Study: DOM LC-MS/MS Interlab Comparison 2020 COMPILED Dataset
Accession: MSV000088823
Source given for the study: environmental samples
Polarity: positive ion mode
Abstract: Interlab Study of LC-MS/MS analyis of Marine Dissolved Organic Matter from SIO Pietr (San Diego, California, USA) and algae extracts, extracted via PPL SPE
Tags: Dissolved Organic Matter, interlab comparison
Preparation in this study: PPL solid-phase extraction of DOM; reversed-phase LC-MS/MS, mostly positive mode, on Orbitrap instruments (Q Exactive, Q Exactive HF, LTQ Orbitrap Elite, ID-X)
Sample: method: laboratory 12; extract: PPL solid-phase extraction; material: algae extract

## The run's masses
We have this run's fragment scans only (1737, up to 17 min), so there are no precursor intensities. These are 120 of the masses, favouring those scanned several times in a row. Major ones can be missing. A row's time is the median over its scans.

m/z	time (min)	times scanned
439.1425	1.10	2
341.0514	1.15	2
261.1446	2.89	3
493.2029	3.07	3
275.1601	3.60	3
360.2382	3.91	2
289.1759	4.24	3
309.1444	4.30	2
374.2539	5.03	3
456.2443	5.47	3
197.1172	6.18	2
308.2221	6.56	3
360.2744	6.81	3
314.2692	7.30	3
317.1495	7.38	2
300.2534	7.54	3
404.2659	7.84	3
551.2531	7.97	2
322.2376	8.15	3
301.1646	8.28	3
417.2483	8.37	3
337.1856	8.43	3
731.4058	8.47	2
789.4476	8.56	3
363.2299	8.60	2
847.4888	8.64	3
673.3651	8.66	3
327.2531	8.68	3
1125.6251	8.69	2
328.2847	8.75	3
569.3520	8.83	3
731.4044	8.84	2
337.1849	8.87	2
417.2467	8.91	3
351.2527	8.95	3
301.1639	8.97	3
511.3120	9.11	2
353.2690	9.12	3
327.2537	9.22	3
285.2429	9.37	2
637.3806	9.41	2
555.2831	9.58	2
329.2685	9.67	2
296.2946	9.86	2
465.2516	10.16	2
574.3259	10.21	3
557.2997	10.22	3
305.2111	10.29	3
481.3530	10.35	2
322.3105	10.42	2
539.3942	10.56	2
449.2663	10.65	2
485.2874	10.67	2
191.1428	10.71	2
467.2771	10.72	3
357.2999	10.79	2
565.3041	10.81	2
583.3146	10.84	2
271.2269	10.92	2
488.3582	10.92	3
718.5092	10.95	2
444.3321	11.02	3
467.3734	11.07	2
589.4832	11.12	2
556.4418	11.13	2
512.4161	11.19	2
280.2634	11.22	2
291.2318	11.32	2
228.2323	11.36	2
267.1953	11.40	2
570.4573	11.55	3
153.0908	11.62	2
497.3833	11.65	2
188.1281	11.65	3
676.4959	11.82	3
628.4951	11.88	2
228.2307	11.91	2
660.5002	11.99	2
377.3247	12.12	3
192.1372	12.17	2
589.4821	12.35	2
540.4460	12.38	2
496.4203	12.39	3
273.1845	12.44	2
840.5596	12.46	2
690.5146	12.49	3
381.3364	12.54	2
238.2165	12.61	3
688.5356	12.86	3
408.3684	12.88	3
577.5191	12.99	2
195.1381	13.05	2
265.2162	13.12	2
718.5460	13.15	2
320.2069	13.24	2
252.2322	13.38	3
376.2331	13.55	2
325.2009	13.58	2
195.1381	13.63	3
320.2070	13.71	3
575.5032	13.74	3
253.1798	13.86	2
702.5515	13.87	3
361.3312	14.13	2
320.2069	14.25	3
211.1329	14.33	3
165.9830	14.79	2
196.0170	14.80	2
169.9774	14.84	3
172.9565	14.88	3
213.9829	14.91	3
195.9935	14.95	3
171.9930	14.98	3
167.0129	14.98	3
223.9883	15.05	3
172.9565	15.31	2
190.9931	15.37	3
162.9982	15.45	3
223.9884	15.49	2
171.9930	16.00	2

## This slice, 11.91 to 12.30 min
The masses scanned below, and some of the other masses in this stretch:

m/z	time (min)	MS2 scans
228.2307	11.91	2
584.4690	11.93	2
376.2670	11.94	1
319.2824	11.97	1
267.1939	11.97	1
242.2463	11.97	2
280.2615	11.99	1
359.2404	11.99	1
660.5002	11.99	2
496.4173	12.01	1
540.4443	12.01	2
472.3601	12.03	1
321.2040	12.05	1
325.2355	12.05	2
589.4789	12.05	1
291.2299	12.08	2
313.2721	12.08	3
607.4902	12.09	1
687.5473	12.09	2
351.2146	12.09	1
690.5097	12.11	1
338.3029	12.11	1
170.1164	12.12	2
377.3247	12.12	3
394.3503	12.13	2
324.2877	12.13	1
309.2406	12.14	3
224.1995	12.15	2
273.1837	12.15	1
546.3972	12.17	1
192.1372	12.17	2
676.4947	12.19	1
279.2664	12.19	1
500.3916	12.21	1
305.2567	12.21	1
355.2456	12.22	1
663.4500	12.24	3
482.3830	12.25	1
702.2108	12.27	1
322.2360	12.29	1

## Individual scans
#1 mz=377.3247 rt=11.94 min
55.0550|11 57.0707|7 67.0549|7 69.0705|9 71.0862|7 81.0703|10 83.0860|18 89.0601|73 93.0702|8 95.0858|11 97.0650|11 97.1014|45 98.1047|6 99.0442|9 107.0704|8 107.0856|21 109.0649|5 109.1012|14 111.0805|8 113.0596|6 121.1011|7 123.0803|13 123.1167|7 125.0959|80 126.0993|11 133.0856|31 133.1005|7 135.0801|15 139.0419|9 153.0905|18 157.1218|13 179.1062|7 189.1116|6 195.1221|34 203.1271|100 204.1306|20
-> Best ion formula, uncertain: C21H45O5+. A better scan would help confirm this.

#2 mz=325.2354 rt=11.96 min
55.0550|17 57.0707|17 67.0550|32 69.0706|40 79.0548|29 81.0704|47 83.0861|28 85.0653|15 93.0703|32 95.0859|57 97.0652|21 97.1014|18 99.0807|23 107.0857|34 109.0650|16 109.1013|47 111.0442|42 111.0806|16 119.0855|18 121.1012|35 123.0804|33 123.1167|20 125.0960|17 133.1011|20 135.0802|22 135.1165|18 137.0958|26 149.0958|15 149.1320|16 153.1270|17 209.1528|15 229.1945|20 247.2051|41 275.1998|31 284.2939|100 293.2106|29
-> Best ion formula, uncertain: C19H33O4+.
Peak assignments:
- 55.0550 = C4H7+
- 57.0707 = C4H9+
- 67.0550 = C5H7+
- 69.0706 = C5H9+
- 79.0548 = C6H7+
- 81.0704 = C6H9+
- 83.0861 = C6H11+
- 85.0653 = C5H9O+
- 93.0703 = C7H9+
- 95.0859 = C7H11+
- 97.0652 = C6H9O+
- 97.1014 = C7H13+
- 99.0807 = C6H11O+
- 107.0857 = C8H11+
- 109.0650 = C7H9O+
- 109.1013 = C8H13+
- 111.0442 = C6H7O2+
- 111.0806 = C7H11O+
- 119.0855 = C9H11+

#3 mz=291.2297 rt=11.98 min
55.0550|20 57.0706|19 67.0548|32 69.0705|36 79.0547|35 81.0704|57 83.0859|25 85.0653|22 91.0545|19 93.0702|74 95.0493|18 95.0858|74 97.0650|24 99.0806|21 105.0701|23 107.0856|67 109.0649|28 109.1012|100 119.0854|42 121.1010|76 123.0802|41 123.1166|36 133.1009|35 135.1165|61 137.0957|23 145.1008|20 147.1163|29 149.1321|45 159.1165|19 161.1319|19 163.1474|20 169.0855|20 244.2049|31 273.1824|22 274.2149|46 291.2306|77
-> Low-mass fragments fit 95.0858 C7H11+, 91.0545 C7H7+, 85.0653 C5H9O+, 83.0859 C6H11+, 81.0704 C6H9+, 79.0547 C6H7+, 69.0705 C5H9+, 67.0548 C5H7+, 57.0706 C4H9+, 55.0550 C4H7+.

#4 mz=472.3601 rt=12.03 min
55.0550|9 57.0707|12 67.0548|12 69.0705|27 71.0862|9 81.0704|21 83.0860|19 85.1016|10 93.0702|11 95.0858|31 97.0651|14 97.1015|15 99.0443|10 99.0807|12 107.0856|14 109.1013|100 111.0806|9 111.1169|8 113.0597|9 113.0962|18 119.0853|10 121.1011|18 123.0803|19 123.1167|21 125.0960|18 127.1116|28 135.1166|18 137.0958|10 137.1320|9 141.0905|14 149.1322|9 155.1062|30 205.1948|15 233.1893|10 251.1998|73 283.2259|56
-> Low-mass fragments fit 109.1013 C8H13+, 97.1015 C7H13+, 97.0651 C6H9O+, 95.0858 C7H11+, 93.0702 C7H9+, 85.1016 C6H13+, 83.0860 C6H11+, 81.0704 C6H9+, 71.0862 C5H11+, 69.0705 C5H9+, 67.0548 C5H7+, 57.0707 C4H9+, 55.0550 C4H7+.

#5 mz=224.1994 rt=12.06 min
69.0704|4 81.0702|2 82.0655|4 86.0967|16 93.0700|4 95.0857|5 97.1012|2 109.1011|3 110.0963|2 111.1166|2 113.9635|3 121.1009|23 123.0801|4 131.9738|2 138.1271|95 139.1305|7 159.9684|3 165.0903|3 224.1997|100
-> Low-mass fragments fit 95.0857 C7H11+, 86.0967 C5H12N+.

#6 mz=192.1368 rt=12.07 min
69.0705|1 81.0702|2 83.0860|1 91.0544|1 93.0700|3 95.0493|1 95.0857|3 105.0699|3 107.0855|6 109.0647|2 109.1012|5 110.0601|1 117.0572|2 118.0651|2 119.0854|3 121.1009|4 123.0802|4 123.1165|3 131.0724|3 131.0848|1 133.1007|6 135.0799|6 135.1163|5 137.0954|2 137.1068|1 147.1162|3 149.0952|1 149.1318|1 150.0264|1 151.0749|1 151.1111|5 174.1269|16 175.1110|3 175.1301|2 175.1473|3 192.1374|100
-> Mass differences fit NH3 to 175.1110, H2O to 174.1269, CH3NO to 147.1162. Low-mass fragments fit 95.0857 C7H11+, 93.0700 C7H9+, 91.0544 C7H7+, 83.0860 C6H11+, 81.0702 C6H9+, 69.0705 C5H9+.

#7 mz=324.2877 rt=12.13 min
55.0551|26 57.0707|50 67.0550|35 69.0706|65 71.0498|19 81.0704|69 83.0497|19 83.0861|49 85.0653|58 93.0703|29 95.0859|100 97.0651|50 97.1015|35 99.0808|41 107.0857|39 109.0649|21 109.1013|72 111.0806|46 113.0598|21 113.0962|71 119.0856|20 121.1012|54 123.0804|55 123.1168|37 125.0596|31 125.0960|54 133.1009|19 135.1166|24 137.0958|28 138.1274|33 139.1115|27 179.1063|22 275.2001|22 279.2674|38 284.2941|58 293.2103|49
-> Mass differences fit CH3NO to 279.2674. Low-mass fragments fit 109.1013 C8H13+, 107.0857 C8H11+, 99.0808 C6H11O+, 97.1015 C7H13+, 97.0651 C6H9O+, 95.0859 C7H11+, 93.0703 C7H9+, 85.0653 C5H9O+, 83.0861 C6H11+, 83.0497 C5H7O+, 81.0704 C6H9+, 71.0498 C4H7O+, 69.0706 C5H9+, 67.0550 C5H7+, 57.0707 C4H9+, 55.0551 C4H7+.

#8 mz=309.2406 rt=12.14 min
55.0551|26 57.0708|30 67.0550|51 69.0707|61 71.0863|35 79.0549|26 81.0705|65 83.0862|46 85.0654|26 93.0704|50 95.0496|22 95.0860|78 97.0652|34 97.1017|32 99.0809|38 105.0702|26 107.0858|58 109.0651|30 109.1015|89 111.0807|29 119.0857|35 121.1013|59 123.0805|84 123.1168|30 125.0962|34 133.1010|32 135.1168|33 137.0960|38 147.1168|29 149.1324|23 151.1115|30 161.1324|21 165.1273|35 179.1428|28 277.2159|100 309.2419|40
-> Ion C19H33O3+, likely [M+H]+ of C19H32O3; structure open.
Peak assignments:
- 55.0551 = C4H7+
- 57.0708 = C4H9+
- 67.0550 = C5H7+
- 69.0707 = C5H9+
- 71.0863 = C5H11+
- 79.0549 = C6H7+
- 81.0705 = C6H9+
- 83.0862 = C6H11+
- 85.0654 = C5H9O+
- 93.0704 = C7H9+
- 95.0496 = C6H7O+
- 95.0860 = C7H11+
- 97.0652 = C6H9O+
- 97.1017 = C7H13+
- 99.0809 = C6H11O+
- 105.0702 = C8H9+
- 107.0858 = C8H11+
- 109.0651 = C7H9O+
- 109.1015 = C8H13+
- 111.0807 = C7H11O+ (C12H22O2 lost)
- 119.0857 = C9H11+ (C10H22O3 lost)
- 309.2419 = C19H33O3+ precursor

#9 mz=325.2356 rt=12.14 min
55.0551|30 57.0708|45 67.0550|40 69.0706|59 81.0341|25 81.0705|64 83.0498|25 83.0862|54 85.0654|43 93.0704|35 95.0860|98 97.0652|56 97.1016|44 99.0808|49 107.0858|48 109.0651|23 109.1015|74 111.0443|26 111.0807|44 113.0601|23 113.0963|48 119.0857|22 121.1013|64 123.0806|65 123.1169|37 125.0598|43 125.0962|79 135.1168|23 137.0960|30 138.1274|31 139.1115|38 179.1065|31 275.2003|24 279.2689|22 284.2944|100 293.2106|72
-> Best ion formula, uncertain: C19H33O4+.
Peak assignments:
- 55.0551 = C4H7+
- 57.0708 = C4H9+
- 67.0550 = C5H7+
- 69.0706 = C5H9+
- 81.0341 = C5H5O+
- 81.0705 = C6H9+
- 83.0498 = C5H7O+
- 83.0862 = C6H11+
- 85.0654 = C5H9O+
- 93.0704 = C7H9+
- 95.0860 = C7H11+
- 97.0652 = C6H9O+
- 97.1016 = C7H13+
- 99.0808 = C6H11O+
- 107.0858 = C8H11+
- 109.0651 = C7H9O+
- 109.1015 = C8H13+
- 111.0443 = C6H7O2+
- 111.0807 = C7H11O+
- 113.0601 = C6H9O2+
- 113.0963 = C7H13O+
- 119.0857 = C9H11+
- 125.0598 = C7H9O2+

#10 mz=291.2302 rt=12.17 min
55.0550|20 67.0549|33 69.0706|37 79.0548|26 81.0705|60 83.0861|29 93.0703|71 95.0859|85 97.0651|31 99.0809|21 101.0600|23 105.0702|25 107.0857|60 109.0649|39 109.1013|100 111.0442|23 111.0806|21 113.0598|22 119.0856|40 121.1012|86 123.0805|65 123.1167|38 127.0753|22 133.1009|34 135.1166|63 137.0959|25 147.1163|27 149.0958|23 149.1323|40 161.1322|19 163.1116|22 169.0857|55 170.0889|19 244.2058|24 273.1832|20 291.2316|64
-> Low-mass fragments fit 109.1013 C8H13+, 107.0857 C8H11+, 105.0702 C8H9+, 99.0809 C6H11O+, 97.0651 C6H9O+, 95.0859 C7H11+, 83.0861 C6H11+, 81.0705 C6H9+, 79.0548 C6H7+, 69.0706 C5H9+, 67.0549 C5H7+, 55.0550 C4H7+.

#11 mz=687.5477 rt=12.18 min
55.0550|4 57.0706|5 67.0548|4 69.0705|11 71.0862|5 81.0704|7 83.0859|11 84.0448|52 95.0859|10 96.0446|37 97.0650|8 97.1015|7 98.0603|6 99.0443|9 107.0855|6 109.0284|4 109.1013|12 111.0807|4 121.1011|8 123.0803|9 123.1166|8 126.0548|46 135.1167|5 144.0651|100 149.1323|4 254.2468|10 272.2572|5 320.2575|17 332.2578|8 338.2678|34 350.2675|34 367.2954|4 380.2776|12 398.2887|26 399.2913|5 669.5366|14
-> Ion C38H75N2O8+, likely [M+H]+ of C38H74N2O8; structure open.

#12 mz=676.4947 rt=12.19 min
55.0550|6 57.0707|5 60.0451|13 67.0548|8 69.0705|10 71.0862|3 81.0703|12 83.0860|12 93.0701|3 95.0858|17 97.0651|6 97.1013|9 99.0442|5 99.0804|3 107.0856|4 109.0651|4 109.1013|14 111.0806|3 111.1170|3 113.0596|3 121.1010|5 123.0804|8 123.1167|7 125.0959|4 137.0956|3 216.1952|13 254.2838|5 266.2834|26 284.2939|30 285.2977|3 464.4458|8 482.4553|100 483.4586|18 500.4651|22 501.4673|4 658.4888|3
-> Mass differences fit C6H8O6 to 500.4651. Low-mass fragments fit 109.1013 C8H13+, 97.1013 C7H13+, 95.0858 C7H11+, 83.0860 C6H11+, 81.0703 C6H9+, 69.0705 C5H9+, 67.0548 C5H7+, 60.0451 C2H6NO+, 55.0550 C4H7+.

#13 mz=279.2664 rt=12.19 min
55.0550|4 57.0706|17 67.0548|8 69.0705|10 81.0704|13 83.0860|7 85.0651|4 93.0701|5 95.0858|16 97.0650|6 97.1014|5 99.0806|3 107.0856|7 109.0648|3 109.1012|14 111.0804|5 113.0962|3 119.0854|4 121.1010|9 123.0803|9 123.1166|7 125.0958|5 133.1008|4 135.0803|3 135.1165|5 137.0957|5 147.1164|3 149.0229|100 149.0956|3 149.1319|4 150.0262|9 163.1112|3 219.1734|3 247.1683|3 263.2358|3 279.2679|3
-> Low-mass fragments fit 107.0856 C8H11+, 69.0705 C5H9+, 67.0548 C5H7+, 57.0706 C4H9+.

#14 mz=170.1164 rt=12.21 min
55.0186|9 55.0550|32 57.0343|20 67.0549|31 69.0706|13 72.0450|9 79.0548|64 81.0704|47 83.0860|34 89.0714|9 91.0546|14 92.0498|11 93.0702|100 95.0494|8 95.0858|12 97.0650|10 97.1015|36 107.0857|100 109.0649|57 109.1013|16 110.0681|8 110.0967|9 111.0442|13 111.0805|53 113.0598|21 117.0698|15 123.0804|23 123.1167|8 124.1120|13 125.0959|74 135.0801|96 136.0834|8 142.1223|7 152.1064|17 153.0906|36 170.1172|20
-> Mass differences fit NH3 to 153.0906, H2O to 152.1064, H2O + NH3 to 135.0801, C3H9NO2 to 79.0548. Low-mass fragments fit 110.0967 C7H12N+, 109.1013 C8H13+, 107.0857 C8H11+, 97.1015 C7H13+, 95.0858 C7H11+, 95.0494 C6H7O+, 93.0702 C7H9+, 83.0860 C6H11+, 81.0704 C6H9+, 79.0548 C6H7+, 72.0450 C3H6NO+, 69.0706 C5H9+, 67.0549 C5H7+, 57.0343 C3H5O+, 55.0550 C4H7+, 55.0186 C3H3O+.

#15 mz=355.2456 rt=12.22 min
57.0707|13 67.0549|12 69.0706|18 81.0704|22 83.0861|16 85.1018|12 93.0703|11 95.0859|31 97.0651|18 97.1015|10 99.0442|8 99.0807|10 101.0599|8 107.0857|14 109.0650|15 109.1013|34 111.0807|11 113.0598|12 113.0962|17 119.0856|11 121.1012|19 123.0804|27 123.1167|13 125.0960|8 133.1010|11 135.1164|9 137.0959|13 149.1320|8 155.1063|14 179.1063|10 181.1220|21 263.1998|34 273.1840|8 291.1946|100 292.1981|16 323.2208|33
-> Mass differences fit CH4O to 323.2208. Low-mass fragments fit 109.1013 C8H13+, 107.0857 C8H11+, 97.1015 C7H13+, 97.0651 C6H9O+, 95.0859 C7H11+, 93.0703 C7H9+, 85.1018 C6H13+, 83.0861 C6H11+, 81.0704 C6H9+, 69.0706 C5H9+, 67.0549 C5H7+, 57.0707 C4H9+.

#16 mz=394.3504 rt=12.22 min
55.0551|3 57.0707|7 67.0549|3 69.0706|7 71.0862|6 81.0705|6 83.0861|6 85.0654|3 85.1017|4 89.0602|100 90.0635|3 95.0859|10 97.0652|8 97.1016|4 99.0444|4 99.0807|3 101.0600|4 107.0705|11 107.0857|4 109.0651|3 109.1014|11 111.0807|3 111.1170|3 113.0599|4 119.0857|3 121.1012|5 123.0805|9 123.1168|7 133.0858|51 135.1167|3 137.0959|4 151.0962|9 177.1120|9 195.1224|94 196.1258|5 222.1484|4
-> Low-mass fragments fit 109.1014 C8H13+, 107.0705 C4H11O3+, 97.0652 C6H9O+, 95.0859 C7H11+, 89.0602 C4H9O2+, 83.0861 C6H11+, 81.0705 C6H9+, 71.0862 C5H11+, 69.0706 C5H9+, 57.0707 C4H9+.

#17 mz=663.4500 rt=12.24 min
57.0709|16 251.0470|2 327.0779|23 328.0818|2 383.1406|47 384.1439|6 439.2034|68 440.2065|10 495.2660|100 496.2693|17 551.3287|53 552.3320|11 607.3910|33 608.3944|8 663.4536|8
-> Mass differences fit C4H8 to 607.3910. Low-mass fragments fit 57.0709 C4H9+. Formula candidates: C37H64N2O6P+ 0.13.

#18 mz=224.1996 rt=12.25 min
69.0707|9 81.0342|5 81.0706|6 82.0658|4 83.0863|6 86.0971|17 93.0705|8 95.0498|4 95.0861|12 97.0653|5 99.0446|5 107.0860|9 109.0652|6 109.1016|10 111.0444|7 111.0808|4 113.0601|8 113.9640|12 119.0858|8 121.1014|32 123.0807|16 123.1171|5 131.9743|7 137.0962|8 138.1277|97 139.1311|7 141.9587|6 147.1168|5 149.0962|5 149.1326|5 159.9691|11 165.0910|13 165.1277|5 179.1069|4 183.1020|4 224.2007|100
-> Low-mass fragments fit 109.1016 C8H13+, 109.0652 C7H9O+, 107.0860 C8H11+, 97.0653 C6H9O+, 95.0861 C7H11+, 93.0705 C7H9+, 86.0971 C5H12N+.

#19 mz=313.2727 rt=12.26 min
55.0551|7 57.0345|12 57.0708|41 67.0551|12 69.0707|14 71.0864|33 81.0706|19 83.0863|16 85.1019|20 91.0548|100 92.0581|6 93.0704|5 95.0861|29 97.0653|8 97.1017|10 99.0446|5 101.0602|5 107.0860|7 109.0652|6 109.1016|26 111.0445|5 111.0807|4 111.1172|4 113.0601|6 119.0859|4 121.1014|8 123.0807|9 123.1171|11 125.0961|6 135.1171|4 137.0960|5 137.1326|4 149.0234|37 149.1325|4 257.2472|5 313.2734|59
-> Low-mass fragments fit 113.0601 C6H9O2+, 111.0445 C6H7O2+, 109.1016 C8H13+, 109.0652 C7H9O+, 107.0860 C8H11+, 99.0446 C5H7O2+, 97.1017 C7H13+, 97.0653 C6H9O+, 95.0861 C7H11+, 91.0548 C7H7+, 85.1019 C6H13+, 83.0863 C6H11+, 81.0706 C6H9+, 71.0864 C5H11+, 69.0707 C5H9+, 67.0551 C5H7+, 57.0708 C4H9+, 57.0345 C3H5O+, 55.0551 C4H7+.

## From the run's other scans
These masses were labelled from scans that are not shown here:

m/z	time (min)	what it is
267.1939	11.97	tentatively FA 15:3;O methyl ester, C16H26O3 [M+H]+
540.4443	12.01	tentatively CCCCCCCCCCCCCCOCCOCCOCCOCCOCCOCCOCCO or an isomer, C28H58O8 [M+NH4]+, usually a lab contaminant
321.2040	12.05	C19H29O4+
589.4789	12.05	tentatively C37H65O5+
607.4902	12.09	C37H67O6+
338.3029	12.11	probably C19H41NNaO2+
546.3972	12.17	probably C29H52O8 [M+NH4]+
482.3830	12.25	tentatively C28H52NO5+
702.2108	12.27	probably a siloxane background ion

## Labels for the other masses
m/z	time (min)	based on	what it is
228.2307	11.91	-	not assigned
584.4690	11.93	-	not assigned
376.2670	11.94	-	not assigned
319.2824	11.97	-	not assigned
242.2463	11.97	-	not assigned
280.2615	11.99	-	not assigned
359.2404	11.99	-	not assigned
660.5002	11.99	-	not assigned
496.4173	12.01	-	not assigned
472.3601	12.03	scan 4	not assigned
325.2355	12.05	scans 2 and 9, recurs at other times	tentatively C19H33O4+ (perhaps background, or a peak's tail)
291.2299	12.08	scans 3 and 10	not assigned
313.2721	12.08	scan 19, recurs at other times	not assigned (perhaps background, or a peak's tail)
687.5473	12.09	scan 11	probably C38H74N2O8 [M+H]+
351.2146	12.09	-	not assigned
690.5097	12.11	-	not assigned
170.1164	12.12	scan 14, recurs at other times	not assigned (perhaps background, or a peak's tail)
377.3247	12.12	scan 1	tentatively C21H45O5+
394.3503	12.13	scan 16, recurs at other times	not assigned (perhaps background, or a peak's tail)
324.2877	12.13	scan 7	not assigned
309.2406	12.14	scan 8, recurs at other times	probably C19H32O3 [M+H]+ (perhaps background, or a peak's tail)
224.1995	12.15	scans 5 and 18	not assigned
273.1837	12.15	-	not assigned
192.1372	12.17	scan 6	not assigned
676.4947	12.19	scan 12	not assigned
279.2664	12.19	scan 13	not assigned
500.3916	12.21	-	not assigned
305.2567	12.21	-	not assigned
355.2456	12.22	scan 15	not assigned
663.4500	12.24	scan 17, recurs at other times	not assigned (perhaps background, or a peak's tail)
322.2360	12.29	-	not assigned